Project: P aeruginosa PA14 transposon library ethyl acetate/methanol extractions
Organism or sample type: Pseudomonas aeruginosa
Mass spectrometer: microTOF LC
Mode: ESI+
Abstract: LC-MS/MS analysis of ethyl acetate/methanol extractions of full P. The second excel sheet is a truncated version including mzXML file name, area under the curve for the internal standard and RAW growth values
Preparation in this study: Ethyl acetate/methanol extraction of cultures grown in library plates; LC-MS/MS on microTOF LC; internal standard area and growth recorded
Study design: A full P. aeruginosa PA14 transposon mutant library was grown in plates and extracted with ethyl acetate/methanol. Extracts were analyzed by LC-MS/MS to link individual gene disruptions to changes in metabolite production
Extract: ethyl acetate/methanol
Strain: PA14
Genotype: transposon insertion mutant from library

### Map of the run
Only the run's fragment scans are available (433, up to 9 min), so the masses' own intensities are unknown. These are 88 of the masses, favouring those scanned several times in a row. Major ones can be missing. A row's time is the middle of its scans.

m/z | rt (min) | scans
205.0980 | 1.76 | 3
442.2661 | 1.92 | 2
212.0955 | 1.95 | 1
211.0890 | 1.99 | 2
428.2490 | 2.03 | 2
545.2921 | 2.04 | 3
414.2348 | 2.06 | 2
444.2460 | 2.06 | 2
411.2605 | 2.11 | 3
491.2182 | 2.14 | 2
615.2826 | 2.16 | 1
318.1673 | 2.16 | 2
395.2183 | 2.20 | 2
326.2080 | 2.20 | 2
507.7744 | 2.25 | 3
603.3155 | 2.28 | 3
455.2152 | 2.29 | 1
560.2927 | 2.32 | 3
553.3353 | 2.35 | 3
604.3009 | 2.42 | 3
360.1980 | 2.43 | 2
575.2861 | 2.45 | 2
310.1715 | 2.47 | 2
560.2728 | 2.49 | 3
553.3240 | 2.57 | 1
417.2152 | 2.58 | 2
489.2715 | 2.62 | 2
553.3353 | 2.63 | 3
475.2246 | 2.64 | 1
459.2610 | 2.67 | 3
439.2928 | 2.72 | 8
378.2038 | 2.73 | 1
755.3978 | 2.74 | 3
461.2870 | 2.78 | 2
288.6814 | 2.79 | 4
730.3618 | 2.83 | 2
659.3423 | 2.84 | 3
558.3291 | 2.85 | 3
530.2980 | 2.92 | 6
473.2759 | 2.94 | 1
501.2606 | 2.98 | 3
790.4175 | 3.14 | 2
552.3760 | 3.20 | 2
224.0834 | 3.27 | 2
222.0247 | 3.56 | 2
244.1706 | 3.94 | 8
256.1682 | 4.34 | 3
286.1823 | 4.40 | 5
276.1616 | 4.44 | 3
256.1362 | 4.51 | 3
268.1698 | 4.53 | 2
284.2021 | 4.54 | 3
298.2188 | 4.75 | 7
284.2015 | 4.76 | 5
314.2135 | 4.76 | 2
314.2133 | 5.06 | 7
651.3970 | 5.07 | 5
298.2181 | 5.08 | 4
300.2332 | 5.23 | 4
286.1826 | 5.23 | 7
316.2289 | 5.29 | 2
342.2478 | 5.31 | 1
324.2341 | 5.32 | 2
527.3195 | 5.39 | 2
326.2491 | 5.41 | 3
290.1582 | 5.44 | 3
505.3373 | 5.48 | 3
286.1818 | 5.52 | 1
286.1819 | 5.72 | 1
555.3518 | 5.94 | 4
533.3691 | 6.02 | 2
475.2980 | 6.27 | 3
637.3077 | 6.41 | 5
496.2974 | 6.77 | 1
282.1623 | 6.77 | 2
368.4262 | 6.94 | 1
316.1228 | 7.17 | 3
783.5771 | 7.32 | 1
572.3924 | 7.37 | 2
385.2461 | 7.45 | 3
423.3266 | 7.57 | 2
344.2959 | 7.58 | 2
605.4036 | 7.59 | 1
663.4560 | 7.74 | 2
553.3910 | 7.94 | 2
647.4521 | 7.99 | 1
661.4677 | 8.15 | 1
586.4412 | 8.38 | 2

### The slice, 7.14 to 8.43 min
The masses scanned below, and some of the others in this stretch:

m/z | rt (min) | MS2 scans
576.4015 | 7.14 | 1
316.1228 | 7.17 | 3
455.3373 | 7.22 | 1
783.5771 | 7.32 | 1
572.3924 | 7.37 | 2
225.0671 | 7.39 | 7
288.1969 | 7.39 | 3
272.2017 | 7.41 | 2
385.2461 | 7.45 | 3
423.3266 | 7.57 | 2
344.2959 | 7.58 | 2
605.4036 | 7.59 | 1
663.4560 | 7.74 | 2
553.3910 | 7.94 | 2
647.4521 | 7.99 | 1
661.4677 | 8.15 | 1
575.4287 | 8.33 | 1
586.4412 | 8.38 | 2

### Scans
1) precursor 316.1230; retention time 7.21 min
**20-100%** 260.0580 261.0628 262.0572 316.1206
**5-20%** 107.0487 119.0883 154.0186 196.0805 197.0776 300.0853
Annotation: [M+H]+ of C17H18ClN3O, probably Bumetrizole, Cc1cc(-n2nc3ccc(Cl)cc3n2)c(O)c(C(C)(C)C)c1. (p = 0.85). Class: Azoles.
Structure candidates for C17H18ClN3O [M+H]+, most likely first: Bumetrizole, Cc1cc(-n2nc3ccc(Cl)cc3n2)c(O)c(C(C)(C)C)c1: 0.85; not listed: 0.15
Annotated peaks: 316.1206: precursor; 260.0580: C13H11ClN3O+ (*c1cc(C)cc(-n2nc3ccc(Cl)cc3n2)c1O); 107.0487: C7H7O+

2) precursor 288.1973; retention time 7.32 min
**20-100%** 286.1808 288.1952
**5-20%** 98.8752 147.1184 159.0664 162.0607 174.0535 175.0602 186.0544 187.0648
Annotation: Ion formula probably C18H26NO2+. This scan alone may not settle the call.

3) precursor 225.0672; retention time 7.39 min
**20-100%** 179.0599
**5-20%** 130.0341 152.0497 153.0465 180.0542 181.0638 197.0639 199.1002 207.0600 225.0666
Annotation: [M+H]+ of C13H8N2O2, probably phenazine-1-carboxylic acid, O=C(O)c1cccc2nc3ccccc3nc12. (p = 0.90). Class: Diazanaphthalenes. This scan alone may not settle the call.
Structure candidates for C13H8N2O2 [M+H]+, most likely first: phenazine-1-carboxylic acid, O=C(O)c1cccc2nc3ccccc3nc12: 0.90; not listed: 0.10
Annotated peaks: 225.0666: precursor; 179.0599: C12H7N2+ (CH2O2 lost); 152.0497: C11H6N+ (C2H3NO2 lost)

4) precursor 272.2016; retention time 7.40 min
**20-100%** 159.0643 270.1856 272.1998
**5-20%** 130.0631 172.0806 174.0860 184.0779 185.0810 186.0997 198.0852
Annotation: Ion formula probably C18H26NO+. This scan alone may not settle the call.

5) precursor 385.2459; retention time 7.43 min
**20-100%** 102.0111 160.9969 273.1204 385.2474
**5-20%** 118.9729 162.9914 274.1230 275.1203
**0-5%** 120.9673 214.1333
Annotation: Ion C19H37N4S2+, likely [M+H]+ of C19H36N4S2; structure open. (p = 0.80).
Structure candidates for C19H36N4S2 [M+H]+, most likely first: 4,6-bis(octylsulfanyl)-1,3,5-triazin-2-amine, CCCCCCCCSc1nc(N)nc(SCCCCCCCC)n1: 0.23; 6-(dioctylamino)-1H-1,3,5-triazine-2,4-dithione, CCCCCCCCN(CCCCCCCC)c1nc(=S)[nH]c(=S)[nH]1: 0.09; CCCCC(CC)CSc1nc(N)nc(SCC(CC)CCCC)n1 (in silico): 0.07; 6-[bis(2-ethylhexyl)amino]-1H-1,3,5-triazine-2,4-dithione, CCCCC(CC)CN(CC(CC)CCCC)c1nc(=S)[nH]c(=S)[nH]1: 0.03; not listed: 0.58
Annotated peaks: 385.2474: precursor; 273.1204: C11H21N4S2+; 118.9729: C2H3N2S2+

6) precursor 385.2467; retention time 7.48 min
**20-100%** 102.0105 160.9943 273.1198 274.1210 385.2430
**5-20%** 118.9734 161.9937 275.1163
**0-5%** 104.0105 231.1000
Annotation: Ion C19H37N4S2+, likely [M+H]+ of C19H36N4S2; structure open. (p = 0.82).
Structure candidates for C19H36N4S2 [M+H]+, most likely first: 4,6-bis(octylsulfanyl)-1,3,5-triazin-2-amine, CCCCCCCCSc1nc(N)nc(SCCCCCCCC)n1: 0.23; 6-(dioctylamino)-1H-1,3,5-triazine-2,4-dithione, CCCCCCCCN(CCCCCCCC)c1nc(=S)[nH]c(=S)[nH]1: 0.09; CCCCC(CC)CSc1nc(N)nc(SCC(CC)CCCC)n1 (in silico): 0.07; 6-[bis(2-ethylhexyl)amino]-1H-1,3,5-triazine-2,4-dithione, CCCCC(CC)CN(CC(CC)CCCC)c1nc(=S)[nH]c(=S)[nH]1: 0.03; not listed: 0.58
Annotated peaks: 385.2430: precursor; 273.1198: C11H21N4S2+; 118.9734: C2H3N2S2+

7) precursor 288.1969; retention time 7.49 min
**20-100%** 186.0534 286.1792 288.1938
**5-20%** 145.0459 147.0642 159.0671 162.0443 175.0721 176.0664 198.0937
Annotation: Ion formula C18H26NO2+; adduct and structure open. This scan alone may not settle the call.

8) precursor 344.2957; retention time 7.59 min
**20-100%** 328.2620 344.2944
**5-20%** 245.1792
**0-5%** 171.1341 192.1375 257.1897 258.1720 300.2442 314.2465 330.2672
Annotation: Ion formula probably C23H38NO+. This scan alone may not settle the call. (p = 0.65).
Annotated peaks: 344.2944: precursor; 328.2620: C22H34NO+ (CH4 lost); 314.2465: C21H32NO+ (C2H6 lost); 257.1897: C18H25O+ (C5H13N lost); 192.1375: C12H18NO+

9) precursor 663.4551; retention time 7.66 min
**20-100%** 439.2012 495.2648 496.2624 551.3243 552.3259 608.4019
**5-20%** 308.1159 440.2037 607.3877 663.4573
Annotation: [M+H]+ of C42H63O4P, probably Tris(2,4-di-tert-butylphenyl)phosphate, CC(C)(C)c1ccc(OP(=O)(Oc2ccc(C(C)(C)C)cc2C(C)(C)C)Oc2ccc(C(C)(C)C)cc2C(C)(C)C)c(C(C)(C)C)c1. (p = 0.83). Class: Organic phosphoric acids and derivatives.
Structure candidates for C42H63O4P [M+H]+, most likely first: Tris(2,4-di-tert-butylphenyl)phosphate, CC(C)(C)c1ccc(OP(=O)(Oc2ccc(C(C)(C)C)cc2C(C)(C)C)Oc2ccc(C(C)(C)C)cc2C(C)(C)C)c(C(C)(C)C)c1: 0.83; not listed: 0.17
Annotated peaks: 663.4573: precursor; 607.3877: C38H56O4P+ (C4H8 lost); 551.3243: C34H48O4P+; 495.2648: C30H40O4P+; 439.2012: C26H32O4P+

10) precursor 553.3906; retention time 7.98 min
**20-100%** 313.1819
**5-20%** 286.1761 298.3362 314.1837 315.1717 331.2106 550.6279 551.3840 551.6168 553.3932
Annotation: Ion formula probably C30H58NaO5S+. (p = 0.71).
Structure candidates for C30H58O5S [M+Na]+, most likely first: Didodecyl 3,3'-sulphinylbispropionate, CCCCCCCCCCCCOC(=O)CC[S+]([O-])CCC(=O)OCCCCCCCCCCCC: 0.37; not listed: 0.63

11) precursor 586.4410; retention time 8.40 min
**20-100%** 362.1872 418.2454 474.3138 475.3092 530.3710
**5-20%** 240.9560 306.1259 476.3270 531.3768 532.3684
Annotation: Ion C36H61NO3P+, likely [M+H]+ of C36H60NO3P; structure open. (p = 0.77). Class: Benzene and substituted derivatives. This scan alone may not settle the call.
Structure candidates for C36H60NO3P [M+H]+, most likely first: CCCCN(CCCC)P(=O)(Oc1ccc(C(C)(C)C)cc1C(C)(C)C)Oc1ccc(C(C)(C)C)cc1C(C)(C)C (in silico): 0.09; CC(C)(C)c1cc(C(C)(C)C)c(OP(N)(=O)Oc2c(C(C)(C)C)cc(C(C)(C)C)cc2C(C)(C)C)c(C(C)(C)C)c1 (in silico): 0.03; not listed: 0.88
Annotated peaks: 530.3710: C32H53NO3P+ (C4H8 lost); 476.3270: C28H47NO3P+; 474.3138: C28H45NO3P+; 362.1872: C20H29NO3P+

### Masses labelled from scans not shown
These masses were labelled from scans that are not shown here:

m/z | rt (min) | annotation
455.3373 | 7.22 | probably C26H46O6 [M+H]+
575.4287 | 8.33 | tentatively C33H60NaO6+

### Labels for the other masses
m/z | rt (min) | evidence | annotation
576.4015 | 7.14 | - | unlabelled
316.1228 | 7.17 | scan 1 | likely Bumetrizole, C17H18ClN3O [M+H]+, usually a lab contaminant
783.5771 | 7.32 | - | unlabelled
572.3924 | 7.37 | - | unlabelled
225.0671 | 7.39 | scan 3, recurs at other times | likely phenazine-1-carboxylic acid, C13H8N2O2 [M+H]+ (perhaps background, or a peak's tail)
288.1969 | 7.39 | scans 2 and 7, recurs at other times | tentatively C18H26NO2+ (perhaps background, or a peak's tail)
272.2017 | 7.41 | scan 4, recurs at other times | tentatively C18H26NO+ (perhaps background, or a peak's tail)
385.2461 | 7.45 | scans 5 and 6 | probably C19H36N4S2 [M+H]+
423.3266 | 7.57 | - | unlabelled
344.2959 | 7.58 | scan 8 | tentatively C23H38NO+
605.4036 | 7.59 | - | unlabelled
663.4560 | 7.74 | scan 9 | likely Tris(2,4-di-tert-butylphenyl)phosphate, C42H63O4P [M+H]+, usually a lab contaminant
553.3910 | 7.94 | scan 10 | tentatively C30H58NaO5S+
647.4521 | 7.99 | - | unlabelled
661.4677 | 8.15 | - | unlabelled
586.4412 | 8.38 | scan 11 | probably C36H60NO3P [M+H]+